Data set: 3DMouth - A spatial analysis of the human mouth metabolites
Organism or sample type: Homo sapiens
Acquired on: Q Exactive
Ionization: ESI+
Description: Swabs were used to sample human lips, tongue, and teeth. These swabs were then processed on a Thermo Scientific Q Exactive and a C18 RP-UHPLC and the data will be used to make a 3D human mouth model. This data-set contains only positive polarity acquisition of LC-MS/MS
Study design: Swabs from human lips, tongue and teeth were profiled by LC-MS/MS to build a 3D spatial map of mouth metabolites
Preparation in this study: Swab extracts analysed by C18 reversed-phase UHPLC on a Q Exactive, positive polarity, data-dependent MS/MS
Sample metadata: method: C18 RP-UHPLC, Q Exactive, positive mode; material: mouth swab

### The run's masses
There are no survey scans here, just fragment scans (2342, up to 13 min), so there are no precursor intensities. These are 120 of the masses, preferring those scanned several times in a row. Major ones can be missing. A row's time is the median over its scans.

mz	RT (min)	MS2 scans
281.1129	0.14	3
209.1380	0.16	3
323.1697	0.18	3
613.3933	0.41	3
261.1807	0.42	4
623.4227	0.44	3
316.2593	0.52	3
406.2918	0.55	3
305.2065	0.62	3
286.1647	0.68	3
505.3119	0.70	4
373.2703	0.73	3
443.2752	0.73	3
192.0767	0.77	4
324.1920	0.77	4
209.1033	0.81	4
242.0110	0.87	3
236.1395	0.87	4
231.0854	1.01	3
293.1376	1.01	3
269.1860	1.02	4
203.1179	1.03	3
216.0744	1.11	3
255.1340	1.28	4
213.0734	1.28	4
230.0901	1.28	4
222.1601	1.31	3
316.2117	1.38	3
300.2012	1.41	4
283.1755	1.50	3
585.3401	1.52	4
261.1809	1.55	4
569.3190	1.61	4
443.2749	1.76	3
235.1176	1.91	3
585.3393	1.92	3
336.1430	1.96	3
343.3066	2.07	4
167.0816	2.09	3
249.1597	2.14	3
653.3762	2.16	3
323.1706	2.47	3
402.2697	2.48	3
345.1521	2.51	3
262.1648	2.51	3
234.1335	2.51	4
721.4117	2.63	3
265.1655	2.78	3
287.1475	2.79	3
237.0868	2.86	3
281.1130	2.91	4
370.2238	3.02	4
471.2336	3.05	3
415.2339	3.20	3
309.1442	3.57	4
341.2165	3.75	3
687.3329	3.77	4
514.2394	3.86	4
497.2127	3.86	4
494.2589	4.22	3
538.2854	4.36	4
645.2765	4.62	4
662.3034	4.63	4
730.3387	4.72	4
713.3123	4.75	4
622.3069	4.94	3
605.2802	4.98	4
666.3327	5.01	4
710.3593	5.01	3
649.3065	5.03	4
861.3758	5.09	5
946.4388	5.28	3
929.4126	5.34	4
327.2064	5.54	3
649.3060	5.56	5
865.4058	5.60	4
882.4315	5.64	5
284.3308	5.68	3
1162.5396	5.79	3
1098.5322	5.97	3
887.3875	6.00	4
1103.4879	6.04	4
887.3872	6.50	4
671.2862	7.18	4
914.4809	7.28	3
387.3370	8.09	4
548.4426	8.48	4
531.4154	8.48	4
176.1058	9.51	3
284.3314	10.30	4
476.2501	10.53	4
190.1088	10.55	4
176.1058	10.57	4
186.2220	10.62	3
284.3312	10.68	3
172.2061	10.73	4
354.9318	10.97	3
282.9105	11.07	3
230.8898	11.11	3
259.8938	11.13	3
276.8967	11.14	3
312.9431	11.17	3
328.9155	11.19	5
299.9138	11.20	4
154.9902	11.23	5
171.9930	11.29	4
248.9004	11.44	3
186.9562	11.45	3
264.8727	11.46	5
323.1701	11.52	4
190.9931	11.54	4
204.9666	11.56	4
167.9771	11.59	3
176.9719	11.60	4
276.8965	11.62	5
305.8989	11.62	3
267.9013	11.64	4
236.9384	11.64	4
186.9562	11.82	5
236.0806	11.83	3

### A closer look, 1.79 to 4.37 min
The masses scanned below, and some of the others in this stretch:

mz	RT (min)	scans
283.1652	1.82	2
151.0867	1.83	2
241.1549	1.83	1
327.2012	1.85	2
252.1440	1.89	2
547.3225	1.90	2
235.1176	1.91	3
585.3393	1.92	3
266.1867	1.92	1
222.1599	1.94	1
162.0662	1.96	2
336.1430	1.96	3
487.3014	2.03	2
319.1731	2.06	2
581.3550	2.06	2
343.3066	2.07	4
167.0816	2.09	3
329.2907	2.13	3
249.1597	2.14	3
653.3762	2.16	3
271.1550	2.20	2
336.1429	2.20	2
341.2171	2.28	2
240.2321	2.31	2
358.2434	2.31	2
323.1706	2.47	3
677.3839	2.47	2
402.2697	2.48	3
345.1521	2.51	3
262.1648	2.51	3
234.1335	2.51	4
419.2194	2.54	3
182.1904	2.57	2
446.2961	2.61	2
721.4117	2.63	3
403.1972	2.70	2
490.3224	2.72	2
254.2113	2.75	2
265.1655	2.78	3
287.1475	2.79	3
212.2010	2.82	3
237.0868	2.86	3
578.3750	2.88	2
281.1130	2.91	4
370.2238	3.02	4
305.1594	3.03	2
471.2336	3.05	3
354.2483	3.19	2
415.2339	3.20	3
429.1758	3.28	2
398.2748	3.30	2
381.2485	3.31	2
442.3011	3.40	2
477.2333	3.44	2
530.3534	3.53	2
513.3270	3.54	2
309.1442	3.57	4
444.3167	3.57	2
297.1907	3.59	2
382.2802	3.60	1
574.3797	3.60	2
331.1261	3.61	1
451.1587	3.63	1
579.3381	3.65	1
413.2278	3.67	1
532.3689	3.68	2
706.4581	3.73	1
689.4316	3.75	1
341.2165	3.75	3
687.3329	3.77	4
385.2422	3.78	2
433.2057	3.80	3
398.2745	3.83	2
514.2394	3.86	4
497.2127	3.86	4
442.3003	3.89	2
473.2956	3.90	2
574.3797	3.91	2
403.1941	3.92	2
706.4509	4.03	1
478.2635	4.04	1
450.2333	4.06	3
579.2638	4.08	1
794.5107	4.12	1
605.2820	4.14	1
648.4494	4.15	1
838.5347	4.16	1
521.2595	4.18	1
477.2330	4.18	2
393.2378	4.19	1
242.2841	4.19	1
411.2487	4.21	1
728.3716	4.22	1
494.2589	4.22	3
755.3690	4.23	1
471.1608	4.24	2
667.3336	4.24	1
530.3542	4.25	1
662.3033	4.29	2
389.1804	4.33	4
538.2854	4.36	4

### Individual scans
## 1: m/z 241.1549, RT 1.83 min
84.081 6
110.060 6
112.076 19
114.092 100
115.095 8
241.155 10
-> Ion C12H21N2O3+, likely [M+H]+ of C12H20N2O3; structure open.
Peaks: m/z 84.081 C5H10N+; m/z 110.060 C6H8NO+; m/z 112.076 C6H10NO+; m/z 114.092 C6H12NO+; m/z 241.155 C12H21N2O3+ precursor

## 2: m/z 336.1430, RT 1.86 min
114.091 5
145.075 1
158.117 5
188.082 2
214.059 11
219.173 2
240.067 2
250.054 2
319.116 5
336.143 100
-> Ion C16H19N5NaO2+, likely [M+Na]+ of C16H19N5O2; structure open.
Peaks: m/z 114.091 C6H12NO+; m/z 158.117 C8H16NO2+; m/z 214.059 C9H9N3NaO2+; m/z 319.116 C16H16N4NaO2+ (loss of NH3); m/z 336.143 C16H19N5NaO2+ precursor

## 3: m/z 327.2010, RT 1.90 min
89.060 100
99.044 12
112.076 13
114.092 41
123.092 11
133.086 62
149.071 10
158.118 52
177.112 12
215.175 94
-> [M+H]+ of C14H30O8; a weak lead is heptaethylene glycol, OCCOCCOCCOCCOCCOCCOCCO or something close to it. Some main peaks are unassigned, so the spectrum may be mixed.

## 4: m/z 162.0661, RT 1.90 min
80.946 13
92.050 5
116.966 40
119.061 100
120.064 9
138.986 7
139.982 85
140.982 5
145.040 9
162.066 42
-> Ion C8H8N3O+, likely [M+H]+ of C8H7N3O; structure open.

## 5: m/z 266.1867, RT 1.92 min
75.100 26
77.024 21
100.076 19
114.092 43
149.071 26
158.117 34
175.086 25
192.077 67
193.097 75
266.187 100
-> The ion is C14H24N3O2+. This scan alone may not settle the call.
Peaks: m/z 100.076 C5H10NO+; m/z 114.092 C6H12NO+; m/z 149.071 C8H9N2O+; m/z 158.117 C8H16NO2+; m/z 193.097 C10H13N2O2+ (loss of C4H11N); m/z 266.187 C14H24N3O2+ precursor

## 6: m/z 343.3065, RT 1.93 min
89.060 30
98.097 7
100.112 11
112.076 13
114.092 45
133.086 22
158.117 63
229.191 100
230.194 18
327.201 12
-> By mass alone: 100.112 C6H14N+, 98.097 C6H12N+, 89.060 C4H9O2+. No formula scored well. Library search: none.

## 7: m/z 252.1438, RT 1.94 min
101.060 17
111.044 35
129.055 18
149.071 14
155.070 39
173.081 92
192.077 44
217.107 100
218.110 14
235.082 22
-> [M+NH4]+ of C10H18O6; a weak lead is 6-[2-(2-hydroxyethoxy)ethoxy]-6-oxohexanoic acid, O=C(O)CCCCC(=O)OCCOCCO or something close to it.
Structure candidates for C10H18O6 [M+NH4]+, most likely first: 6-[2-(2-hydroxyethoxy)ethoxy]-6-oxohexanoic acid, O=C(O)CCCCC(=O)OCCOCCO (0.41); bis(2-hydroxyethyl) hexanedioate, O=C(CCCCC(=O)OCCO)OCCO (0.22); bis(2-hydroxyethyl) 3-methylpentanedioate, CC(CC(=O)OCCO)CC(=O)OCCO (0.04); none of these (0.33)
Peaks: m/z 101.060 C5H9O2+; m/z 111.044 C6H7O2+; m/z 129.055 C6H9O3+; m/z 173.081 C8H13O4+; m/z 217.107 C10H17O5+ (loss of H2O + NH3)

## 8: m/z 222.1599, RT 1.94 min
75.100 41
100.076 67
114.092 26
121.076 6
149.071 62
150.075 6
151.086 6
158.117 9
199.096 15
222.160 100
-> Ion C12H20N3O+, likely [M+H]+ of C12H19N3O; structure open. Class: Benzene and substituted derivatives.
Structure candidates for C12H19N3O [M+H]+, most likely first: 3-(5-amino-2-methylphenyl)-1,1-diethylurea, CCN(CC)C(=O)Nc1cc(N)ccc1C (0.05); 3-(3-amino-4-methylphenyl)-1,1-diethylurea, CCN(CC)C(=O)Nc1ccc(C)c(N)c1 (0.05); 3-(3-amino-2-methylphenyl)-1,1-diethylurea, CCN(CC)C(=O)Nc1cccc(N)c1C (0.04); none of these (0.86)
Peaks: m/z 100.076 C5H10NO+; m/z 114.092 C6H12NO+; m/z 121.076 C7H9N2+; m/z 149.071 C8H9N2O+ (loss of C4H11N); m/z 151.086 C8H11N2O+ (loss of C4H9N); m/z 222.160 C12H20N3O+ precursor

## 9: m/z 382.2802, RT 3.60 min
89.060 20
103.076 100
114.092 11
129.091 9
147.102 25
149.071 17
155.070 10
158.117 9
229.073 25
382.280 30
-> Ion formula probably C18H40NO7+. This scan alone may not settle the call.
Peaks: m/z 89.060 C4H9O2+; m/z 103.076 C5H11O2+; m/z 114.092 C6H12NO+; m/z 129.091 C7H13O2+; m/z 147.102 C7H15O3+; m/z 158.117 C8H16NO2+; m/z 382.280 C18H40NO7+ precursor

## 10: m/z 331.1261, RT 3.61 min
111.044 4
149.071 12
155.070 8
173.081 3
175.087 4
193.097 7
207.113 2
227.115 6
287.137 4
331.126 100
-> Ion C15H20N2NaO5+, likely [M+Na]+ of C15H20N2O5; structure open. Another ion of the same compound would help confirm this.
Peaks: m/z 111.044 C6H7O2+; m/z 227.115 C12H16N2NaO+; m/z 287.137 C14H20N2NaO3+ (loss of CO2); m/z 331.126 C15H20N2NaO5+ precursor

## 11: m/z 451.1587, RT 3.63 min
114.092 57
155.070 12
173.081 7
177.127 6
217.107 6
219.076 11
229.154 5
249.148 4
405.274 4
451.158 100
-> Ranked ion formulas (unconfirmed): C17H27N2O12+, score 0.12. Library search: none.

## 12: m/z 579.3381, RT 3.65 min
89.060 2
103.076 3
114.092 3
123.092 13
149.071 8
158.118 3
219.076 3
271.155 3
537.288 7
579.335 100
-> Ion formula probably C26H52NaO12+. Another ion of the same compound would help confirm this.

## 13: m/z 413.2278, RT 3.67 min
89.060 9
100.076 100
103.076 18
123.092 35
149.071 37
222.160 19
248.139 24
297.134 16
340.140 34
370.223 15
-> Ion formula probably C21H29N6O3+.
Peaks: m/z 100.076 C5H10NO+; m/z 103.076 C5H11O2+; m/z 123.092 C7H11N2+; m/z 149.071 C8H9N2O+; m/z 222.160 C12H20N3O+; m/z 248.139 C13H18N3O2+; m/z 297.134 C16H17N4O2+; m/z 340.140 C17H18N5O3+ (loss of C4H11N); m/z 370.223 C20H28N5O2+ (loss of HNCO)

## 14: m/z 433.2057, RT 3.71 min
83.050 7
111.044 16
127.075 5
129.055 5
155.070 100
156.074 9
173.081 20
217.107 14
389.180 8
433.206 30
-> [M+H]+ of C20H32O10; best candidate, uncertain: 1,4,7,14,17,20-hexaoxacyclohexacosane-8,13,21,26-tetrone, O=C1CCCCC(=O)OCCOCCOC(=O)CCCCC(=O)OCCOCCO1. Class: Carboxylic acids and derivatives.
Structure candidates for C20H32O10 [M+H]+, most likely first: 1,4,7,14,17,20-hexaoxacyclohexacosane-8,13,21,26-tetrone, O=C1CCCCC(=O)OCCOCCOC(=O)CCCCC(=O)OCCOCCO1 (0.67); none of these (0.33)
Peaks: m/z 83.050 C5H7O+; m/z 111.044 C6H7O2+; m/z 127.075 C7H11O2+; m/z 129.055 C6H9O3+; m/z 173.081 C8H13O4+; m/z 217.107 C10H17O5+; m/z 389.180 C18H29O9+ (loss of C2H4O); m/z 433.206 C20H33O10+ precursor

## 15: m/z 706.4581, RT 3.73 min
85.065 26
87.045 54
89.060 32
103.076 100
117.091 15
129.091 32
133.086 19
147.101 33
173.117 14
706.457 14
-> Ion formula probably C32H68NO15+.
Peaks: m/z 85.065 C5H9O+; m/z 87.045 C4H7O2+; m/z 89.060 C4H9O2+; m/z 103.076 C5H11O2+; m/z 117.091 C6H13O2+; m/z 129.091 C7H13O2+; m/z 133.086 C6H13O3+; m/z 147.101 C7H15O3+; m/z 173.117 C9H17O3+; m/z 706.457 C32H68NO15+ precursor

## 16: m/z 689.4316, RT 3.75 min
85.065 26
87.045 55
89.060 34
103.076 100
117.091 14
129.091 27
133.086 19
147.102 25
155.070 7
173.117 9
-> Ion C32H65O15+, likely [M+H]+ of C32H64O15; structure open.
Structure candidates for C32H64O15 [M+H]+, most likely first: C=CCOCCOCCOCCOCCOCCOCCOCCOCCOCCOCCOCCOCCOCCOCCOC (0.44); C=COCCCOCCOCCOCCOCCOCCOCCOCCOCCOCCOCCOCCOCCOCCOC (0.03); COCCOCCOCCOCCOCCOCCOCCOCCOCCOCCOCCOCCOCCOC1CCCCO1 (in silico) (0.03); none of these (0.50)
Peaks: m/z 85.065 C5H9O+; m/z 87.045 C4H7O2+; m/z 89.060 C4H9O2+; m/z 103.076 C5H11O2+; m/z 117.091 C6H13O2+; m/z 129.091 C7H13O2+; m/z 133.086 C6H13O3+; m/z 147.102 C7H15O3+; m/z 173.117 C9H17O3+

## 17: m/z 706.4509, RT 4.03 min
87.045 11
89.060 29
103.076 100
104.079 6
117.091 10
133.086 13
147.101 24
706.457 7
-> Ion formula probably C32H68NO15+.
Peaks: m/z 87.045 C4H7O2+; m/z 89.060 C4H9O2+; m/z 103.076 C5H11O2+; m/z 117.091 C6H13O2+; m/z 133.086 C6H13O3+; m/z 147.101 C7H15O3+; m/z 706.457 C32H68NO15+ precursor

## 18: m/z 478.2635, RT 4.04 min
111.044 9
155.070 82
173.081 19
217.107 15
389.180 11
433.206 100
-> Ion C22H40NO10+, likely [M+NH4]+ of C22H36O10; structure open. This scan alone may not settle the call.
Peaks: m/z 111.044 C6H7O2+; m/z 173.081 C8H13O4+; m/z 217.107 C10H17O5+; m/z 389.180 C18H29O9+ (loss of C4H11NO); m/z 433.206 C20H33O10+ (loss of C2H7N)

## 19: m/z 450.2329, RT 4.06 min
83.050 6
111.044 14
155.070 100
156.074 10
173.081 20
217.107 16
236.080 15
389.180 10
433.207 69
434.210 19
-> [M+NH4]+ of C20H32O10, probably 1,4,7,14,17,20-hexaoxacyclohexacosane-8,13,21,26-tetrone, O=C1CCCCC(=O)OCCOCCOC(=O)CCCCC(=O)OCCOCCO1. Class: Carboxylic acids and derivatives.
Structure candidates for C20H32O10 [M+NH4]+, most likely first: 1,4,7,14,17,20-hexaoxacyclohexacosane-8,13,21,26-tetrone, O=C1CCCCC(=O)OCCOCCOC(=O)CCCCC(=O)OCCOCCO1 (0.74); none of these (0.26)
Peaks: m/z 83.050 C5H7O+; m/z 111.044 C6H7O2+; m/z 173.081 C8H13O4+; m/z 217.107 C10H17O5+; m/z 236.080 C8H14NO7+; m/z 389.180 C18H29O9+ (loss of C2H7NO); m/z 433.207 C20H33O10+ (loss of NH3)

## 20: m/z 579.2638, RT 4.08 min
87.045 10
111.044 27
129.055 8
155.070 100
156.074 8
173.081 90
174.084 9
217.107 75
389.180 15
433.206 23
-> Ion C26H43O14+, likely [M+H]+ of C26H42O14; structure open.
Structure candidates for C26H42O14 [M+H]+, most likely first: O=C(O)CCCCC(=O)OCCOCCOC(=O)CCCCC(=O)OCCOCCOC(=O)CCCCC(=O)O (in silico) (0.18); none of these (0.82)
Peaks: m/z 87.045 C4H7O2+; m/z 111.044 C6H7O2+; m/z 129.055 C6H9O3+; m/z 173.081 C8H13O4+; m/z 217.107 C10H17O5+; m/z 389.180 C18H29O9+; m/z 433.206 C20H33O10+

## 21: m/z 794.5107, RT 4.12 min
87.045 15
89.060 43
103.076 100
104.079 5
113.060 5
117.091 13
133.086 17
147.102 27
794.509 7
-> Ion formula probably C36H76NO17+.
Structure candidates for C36H72O17 [M+NH4]+, most likely first: C=CCOCCOCCOCCOCCOCCOCCOCCOCCOCCOCCOCCOCCOCCOCCOCCOCCOC (0.39); C=COCCCOCCOCCOCCOCCOCCOCCOCCOCCOCCOCCOCCOCCOCCOCCOCCOC (0.06); none of these (0.55)
Peaks: m/z 87.045 C4H7O2+; m/z 89.060 C4H9O2+; m/z 103.076 C5H11O2+; m/z 113.060 C6H9O2+; m/z 117.091 C6H13O2+; m/z 133.086 C6H13O3+; m/z 147.102 C7H15O3+; m/z 794.509 C36H76NO17+ precursor

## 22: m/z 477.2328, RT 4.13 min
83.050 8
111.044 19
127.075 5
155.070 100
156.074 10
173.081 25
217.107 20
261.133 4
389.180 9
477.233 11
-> Ion C22H37O11+, likely [M+H]+ of C22H36O11; structure open.
Structure candidates for C22H36O11 [M+H]+, most likely first: O=C1CCCCC(=O)OCCOCCOC(=O)CCCCC(=O)OCCOCCOCCO1 (in silico) (0.20); none of these (0.80)
Peaks: m/z 83.050 C5H7O+; m/z 111.044 C6H7O2+; m/z 127.075 C7H11O2+; m/z 173.081 C8H13O4+; m/z 217.107 C10H17O5+; m/z 261.133 C12H21O6+; m/z 389.180 C18H29O9+ (loss of C4H8O2); m/z 477.233 C22H37O11+ precursor

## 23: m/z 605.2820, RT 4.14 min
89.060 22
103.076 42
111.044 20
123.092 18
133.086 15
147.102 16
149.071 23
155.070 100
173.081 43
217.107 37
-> Ion formula probably C28H45O14+. This scan alone may not settle the call.
Peaks: m/z 89.060 C4H9O2+; m/z 103.076 C5H11O2+; m/z 111.044 C6H7O2+; m/z 133.086 C6H13O3+; m/z 147.102 C7H15O3+; m/z 173.081 C8H13O4+; m/z 217.107 C10H17O5+

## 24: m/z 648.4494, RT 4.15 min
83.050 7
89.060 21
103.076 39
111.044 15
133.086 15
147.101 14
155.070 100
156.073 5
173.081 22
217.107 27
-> By mass alone: 89.060 C4H9O2+. Ranked ion formulas (unconfirmed): C37H62NO8+, score 0.40. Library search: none.

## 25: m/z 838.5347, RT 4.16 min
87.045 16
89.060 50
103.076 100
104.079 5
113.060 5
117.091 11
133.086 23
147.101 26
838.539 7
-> Ion C38H80NO18+, likely [M+NH4]+ of C38H76O18; structure open.
Structure candidates for C38H76O18 [M+NH4]+, most likely first: C=CCOCCOCCOCCOCCOCCOCCOCCOCCOCCOCCOCCOCCOCCOCCOCCOCCOCCOC (0.32); C=COCCCOCCOCCOCCOCCOCCOCCOCCOCCOCCOCCOCCOCCOCCOCCOCCOCCOC (0.05); none of these (0.63)
Peaks: m/z 87.045 C4H7O2+; m/z 89.060 C4H9O2+; m/z 103.076 C5H11O2+; m/z 113.060 C6H9O2+; m/z 117.091 C6H13O2+; m/z 133.086 C6H13O3+; m/z 147.101 C7H15O3+; m/z 838.539 C38H80NO18+ precursor

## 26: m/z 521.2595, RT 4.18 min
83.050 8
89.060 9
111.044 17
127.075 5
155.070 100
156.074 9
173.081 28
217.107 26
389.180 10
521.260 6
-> Ion C24H41O12+, likely [M+H]+ of C24H40O12; structure open. Class: Carboxylic acids and derivatives.
Peaks: m/z 83.050 C5H7O+; m/z 89.060 C4H9O2+; m/z 111.044 C6H7O2+; m/z 127.075 C7H11O2+; m/z 173.081 C8H13O4+; m/z 217.107 C10H17O5+; m/z 389.180 C18H29O9+; m/z 521.260 C24H41O12+ precursor

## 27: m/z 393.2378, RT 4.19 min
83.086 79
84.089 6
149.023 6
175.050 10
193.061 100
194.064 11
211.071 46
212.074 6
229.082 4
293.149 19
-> Ranked ion formulas (unconfirmed): C21H33N2O5+, score 0.66. The first would be C21H32N2O5 as [M+H]+. Assuming C21H33N2O5+: peaks explained: 293.149 C15H21N2O4+, 229.082 C9H13N2O5+, 211.071 C9H11N2O4+, 193.061 C9H9N2O3+, 175.050 C9H7N2O2+, 149.023 C8H5O3+, 83.086 C6H11+. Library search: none.

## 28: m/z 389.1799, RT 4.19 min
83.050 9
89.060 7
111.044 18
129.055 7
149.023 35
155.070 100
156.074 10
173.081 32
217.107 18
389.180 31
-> Ion formula probably C18H29O9+. Possibly formed in the source.
Peaks: m/z 83.050 C5H7O+; m/z 89.060 C4H9O2+; m/z 111.044 C6H7O2+; m/z 129.055 C6H9O3+; m/z 149.023 C8H5O3+; m/z 173.081 C8H13O4+; m/z 217.107 C10H17O5+; m/z 389.180 C18H29O9+ precursor

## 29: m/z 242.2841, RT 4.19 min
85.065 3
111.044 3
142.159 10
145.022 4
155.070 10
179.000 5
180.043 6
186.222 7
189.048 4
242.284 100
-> [M]+ of C16H36N; a weak lead is Tetrabutylammonium, CCCC[N+](CCCC)(CCCC)CCCC or something close to it.

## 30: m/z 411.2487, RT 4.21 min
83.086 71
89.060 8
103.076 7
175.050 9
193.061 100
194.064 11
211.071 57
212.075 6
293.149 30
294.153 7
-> Ranked ion formulas (unconfirmed): C21H35N2O6+, score 0.70. The first would be C21H34N2O6 as [M+H]+. Assuming C21H35N2O6+: assigned product ions: 293.149 C15H21N2O4+, 211.071 C9H11N2O4+, 193.061 C9H9N2O3+, 175.050 C9H7N2O2+, 103.076 C5H11O2+, 83.086 C6H11+. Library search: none.

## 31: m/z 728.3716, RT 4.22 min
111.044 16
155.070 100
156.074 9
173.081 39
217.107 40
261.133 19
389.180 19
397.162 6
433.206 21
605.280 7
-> Ion formula probably C32H58NO17+.
Structure candidates for C32H54O17 [M+NH4]+, most likely first: O=C(CCCCC(=O)OCCOCCOC(=O)CCCCC(=O)OCCOCCOC(=O)CCCCC(=O)OCCOCCO)OCCO (in silico) (0.19); none of these (0.81)
Peaks: m/z 111.044 C6H7O2+; m/z 173.081 C8H13O4+; m/z 217.107 C10H17O5+; m/z 261.133 C12H21O6+; m/z 433.206 C20H33O10+

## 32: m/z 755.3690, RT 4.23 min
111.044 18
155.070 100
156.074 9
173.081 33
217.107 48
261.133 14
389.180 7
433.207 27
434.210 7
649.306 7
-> Ion C34H59O18+, likely [M+H]+ of C34H58O18; structure open.
Peaks: m/z 111.044 C6H7O2+; m/z 173.081 C8H13O4+; m/z 217.107 C10H17O5+; m/z 261.133 C12H21O6+; m/z 433.207 C20H33O10+; m/z 649.306 C30H49O15+

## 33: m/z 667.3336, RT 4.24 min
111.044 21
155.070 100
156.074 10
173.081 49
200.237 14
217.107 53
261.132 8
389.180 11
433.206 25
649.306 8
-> Ranked ion formulas (unconfirmed): C32H51N4O9S+, score 0.10. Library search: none.

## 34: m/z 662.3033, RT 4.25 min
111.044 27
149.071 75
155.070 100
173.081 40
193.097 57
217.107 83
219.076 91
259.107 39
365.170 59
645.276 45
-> Ion formula probably C31H44N5O11+.
Peaks: m/z 111.044 C6H7O2+; m/z 149.071 C8H9N2O+; m/z 193.097 C10H13N2O2+; m/z 219.076 C11H11N2O3+; m/z 645.276 C31H41N4O11+ (loss of NH3)

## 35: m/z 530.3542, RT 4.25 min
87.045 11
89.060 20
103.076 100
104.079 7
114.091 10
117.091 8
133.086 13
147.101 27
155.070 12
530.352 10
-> [M+NH4]+ of C24H48O11; best candidate, uncertain: C=CCOCCOCCOCCOCCOCCOCCOCCOCCOCCOCCOC.
Structure candidates for C24H48O11 [M+NH4]+, most likely first: C=CCOCCOCCOCCOCCOCCOCCOCCOCCOCCOCCOC (0.52); C=COCCCOCCOCCOCCOCCOCCOCCOCCOCCOCCOC (0.03); none of these (0.45)
Peaks: m/z 87.045 C4H7O2+; m/z 89.060 C4H9O2+; m/z 103.076 C5H11O2+; m/z 117.091 C6H13O2+; m/z 133.086 C6H13O3+; m/z 147.101 C7H15O3+; m/z 530.352 C24H52NO11+ precursor

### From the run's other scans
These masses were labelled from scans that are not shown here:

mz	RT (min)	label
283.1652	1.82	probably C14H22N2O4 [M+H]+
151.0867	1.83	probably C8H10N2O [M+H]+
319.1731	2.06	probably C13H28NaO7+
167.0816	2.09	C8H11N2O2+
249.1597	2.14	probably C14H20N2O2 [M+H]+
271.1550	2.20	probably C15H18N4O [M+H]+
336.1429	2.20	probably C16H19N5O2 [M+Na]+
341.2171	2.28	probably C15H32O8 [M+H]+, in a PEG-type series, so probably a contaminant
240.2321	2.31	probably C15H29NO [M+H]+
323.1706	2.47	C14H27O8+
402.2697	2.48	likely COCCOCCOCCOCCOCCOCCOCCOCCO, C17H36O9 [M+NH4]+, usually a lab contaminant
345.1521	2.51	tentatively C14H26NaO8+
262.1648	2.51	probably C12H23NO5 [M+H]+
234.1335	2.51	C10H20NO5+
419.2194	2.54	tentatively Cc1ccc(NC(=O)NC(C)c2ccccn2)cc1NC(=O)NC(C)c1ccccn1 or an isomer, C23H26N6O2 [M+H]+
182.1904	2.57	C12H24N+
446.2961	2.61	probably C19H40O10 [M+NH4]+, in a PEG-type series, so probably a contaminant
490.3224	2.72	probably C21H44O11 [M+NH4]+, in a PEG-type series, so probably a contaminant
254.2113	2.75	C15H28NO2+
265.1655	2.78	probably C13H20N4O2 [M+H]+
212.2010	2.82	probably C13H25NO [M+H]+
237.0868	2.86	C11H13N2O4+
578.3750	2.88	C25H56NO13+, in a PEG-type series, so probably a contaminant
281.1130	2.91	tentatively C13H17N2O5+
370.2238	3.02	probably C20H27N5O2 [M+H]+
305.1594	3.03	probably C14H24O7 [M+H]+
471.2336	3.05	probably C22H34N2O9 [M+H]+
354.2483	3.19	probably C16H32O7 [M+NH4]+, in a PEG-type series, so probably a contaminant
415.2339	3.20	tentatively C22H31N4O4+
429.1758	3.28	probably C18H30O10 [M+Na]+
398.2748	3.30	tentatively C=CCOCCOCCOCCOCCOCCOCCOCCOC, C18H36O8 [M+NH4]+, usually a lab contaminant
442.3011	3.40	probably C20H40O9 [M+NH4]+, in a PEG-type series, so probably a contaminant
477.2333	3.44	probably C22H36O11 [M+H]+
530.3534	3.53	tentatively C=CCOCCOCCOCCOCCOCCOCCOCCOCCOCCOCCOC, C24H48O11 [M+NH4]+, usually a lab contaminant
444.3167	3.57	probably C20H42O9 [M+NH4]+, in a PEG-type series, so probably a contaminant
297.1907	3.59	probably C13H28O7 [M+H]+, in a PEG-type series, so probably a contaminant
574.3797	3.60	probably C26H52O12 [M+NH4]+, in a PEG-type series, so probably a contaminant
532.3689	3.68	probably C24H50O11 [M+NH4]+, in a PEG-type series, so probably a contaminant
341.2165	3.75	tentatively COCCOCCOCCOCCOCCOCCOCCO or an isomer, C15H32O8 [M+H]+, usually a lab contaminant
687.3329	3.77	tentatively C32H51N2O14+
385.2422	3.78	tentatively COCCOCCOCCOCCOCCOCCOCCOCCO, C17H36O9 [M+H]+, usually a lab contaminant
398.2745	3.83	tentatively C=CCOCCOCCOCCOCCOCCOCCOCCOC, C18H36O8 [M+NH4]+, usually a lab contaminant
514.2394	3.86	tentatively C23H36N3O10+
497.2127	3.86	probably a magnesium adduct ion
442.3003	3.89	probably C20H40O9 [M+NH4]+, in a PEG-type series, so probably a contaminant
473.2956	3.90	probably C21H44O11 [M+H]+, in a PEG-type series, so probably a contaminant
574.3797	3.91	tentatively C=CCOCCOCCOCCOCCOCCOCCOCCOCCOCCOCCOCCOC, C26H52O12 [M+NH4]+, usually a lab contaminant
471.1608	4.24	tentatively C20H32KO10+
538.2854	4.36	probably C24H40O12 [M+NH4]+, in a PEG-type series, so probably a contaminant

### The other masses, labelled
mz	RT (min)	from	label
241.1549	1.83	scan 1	probably C12H20N2O3 [M+H]+
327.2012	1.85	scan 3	tentatively heptaethylene glycol or an isomer, C14H30O8 [M+H]+ (the spectrum may be mixed), usually a lab contaminant
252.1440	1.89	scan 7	tentatively 6-[2-(2-hydroxyethoxy)ethoxy]-6-oxohexanoic acid or an isomer, C10H18O6 [M+NH4]+, usually a lab contaminant
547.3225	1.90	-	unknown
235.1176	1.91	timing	probably [M+H]+ of the molecule that gives 252.1440 (C10H18O6), usually a lab contaminant
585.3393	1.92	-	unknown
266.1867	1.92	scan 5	probably C14H24N3O2+
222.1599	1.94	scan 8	probably C12H19N3O [M+H]+
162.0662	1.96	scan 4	probably C8H7N3O [M+H]+
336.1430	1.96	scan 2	probably C16H19N5O2 [M+Na]+
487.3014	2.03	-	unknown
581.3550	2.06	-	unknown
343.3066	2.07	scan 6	unknown
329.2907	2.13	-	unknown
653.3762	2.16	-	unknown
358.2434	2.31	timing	probably [M+NH4]+ of the molecule that gives 341.2171 (C15H32O8), in a PEG-type series, so probably a contaminant
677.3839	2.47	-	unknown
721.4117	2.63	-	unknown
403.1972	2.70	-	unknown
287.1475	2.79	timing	probably [M+Na]+ of the molecule that gives 265.1655 (C13H20N4O2)
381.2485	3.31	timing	probably [M+H]+ of the molecule that gives 398.2748 (tentatively C=CCOCCOCCOCCOCCOCCOCCOCCOC), usually a lab contaminant
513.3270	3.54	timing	probably [M+H]+ of the molecule that gives 530.3534 (tentatively C=CCOCCOCCOCCOCCOCCOCCOCCOCCOCCOCCOC), usually a lab contaminant
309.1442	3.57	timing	probably [M+H]+ of the molecule that gives 331.1261 (C15H20N2O5)
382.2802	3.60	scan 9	tentatively C18H40NO7+
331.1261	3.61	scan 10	probably C15H20N2O5 [M+Na]+
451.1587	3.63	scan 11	unknown
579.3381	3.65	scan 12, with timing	probably [M+Na]+ of the molecule that gives 574.3797 (C26H52O12), in a PEG-type series, so probably a contaminant
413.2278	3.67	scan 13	tentatively C21H29N6O3+
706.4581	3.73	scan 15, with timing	probably [M+NH4]+ of the molecule that gives 689.4316 (C32H64O15), in a PEG-type series, so probably a contaminant
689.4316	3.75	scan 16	probably C32H64O15 [M+H]+, in a PEG-type series, so probably a contaminant
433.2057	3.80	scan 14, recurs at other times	tentatively 1,4,7,14,17,20-hexaoxacyclohexacosane-8,13,21,26-tetrone, C20H32O10 [M+H]+, usually a lab contaminant (perhaps background, or a peak's tail)
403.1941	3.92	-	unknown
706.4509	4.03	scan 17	tentatively C32H68NO15+
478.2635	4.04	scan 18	probably C22H36O10 [M+NH4]+
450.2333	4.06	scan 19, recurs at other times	likely 1,4,7,14,17,20-hexaoxacyclohexacosane-8,13,21,26-tetrone, C20H32O10 [M+NH4]+, usually a lab contaminant (perhaps background, or a peak's tail)
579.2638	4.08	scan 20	probably C26H42O14 [M+H]+
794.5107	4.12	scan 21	tentatively C36H76NO17+, in a PEG-type series, so probably a contaminant
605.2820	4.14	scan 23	tentatively C28H45O14+
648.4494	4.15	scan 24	unknown
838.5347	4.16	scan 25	probably C38H76O18 [M+NH4]+, in a PEG-type series, so probably a contaminant
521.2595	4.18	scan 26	probably C24H40O12 [M+H]+
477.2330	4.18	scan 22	probably C22H36O11 [M+H]+
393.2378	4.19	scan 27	unknown
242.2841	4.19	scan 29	tentatively Tetrabutylammonium or an isomer, C16H36N [M]+, usually a lab contaminant
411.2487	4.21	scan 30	unknown
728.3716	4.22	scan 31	tentatively C32H58NO17+
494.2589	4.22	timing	probably [M+NH4]+ of the molecule that gives 477.2330 (C22H36O11)
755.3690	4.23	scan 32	probably C34H58O18 [M+H]+
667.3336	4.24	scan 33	unknown
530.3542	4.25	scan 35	tentatively C=CCOCCOCCOCCOCCOCCOCCOCCOCCOCCOCCOC, C24H48O11 [M+NH4]+, usually a lab contaminant
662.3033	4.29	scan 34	tentatively C31H44N5O11+
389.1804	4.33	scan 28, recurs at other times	tentatively C18H29O9+ (perhaps background, or a peak's tail)

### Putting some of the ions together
- At 1.89 min, 2 masses probably come from one molecule, tentatively 6-[2-(2-hydroxyethoxy)ethoxy]-6-oxohexanoic acid or an isomer (C10H18O6), usually a lab contaminant: 252.1440 [M+NH4]+ and 235.1176 [M+H]+.
- At 2.28 min, 2 masses probably come from one molecule, C15H32O8, in a PEG-type series, so probably a contaminant: 341.2171 [M+H]+ and 358.2434 [M+NH4]+.
- At 2.78 min, 2 masses probably come from one molecule, C13H20N4O2: 265.1655 [M+H]+ and 287.1475 [M+Na]+.
- At 3.30 min, 2 masses probably come from one molecule, tentatively C=CCOCCOCCOCCOCCOCCOCCOCCOC (C18H36O8), usually a lab contaminant: 398.2748 [M+NH4]+ and 381.2485 [M+H]+.
- At 3.53 min, 2 masses probably come from one molecule, tentatively C=CCOCCOCCOCCOCCOCCOCCOCCOCCOCCOCCOC (C24H48O11), usually a lab contaminant: 530.3534 [M+NH4]+ and 513.3270 [M+H]+.
- At 3.60 min, 2 masses probably come from one molecule, C26H52O12, in a PEG-type series, so probably a contaminant: 574.3797 [M+NH4]+ and 579.3381 [M+Na]+.
- At 3.61 min, 2 masses probably come from one molecule, C15H20N2O5: 331.1261 [M+Na]+ and 309.1442 [M+H]+.
- At 3.75 min, 2 masses probably come from one molecule, C32H64O15, in a PEG-type series, so probably a contaminant: 689.4316 [M+H]+ and 706.4581 [M+NH4]+.
- At 4.18 min, 2 masses probably come from one molecule, C22H36O11: 477.2330 [M+H]+ and 494.2589 [M+NH4]+.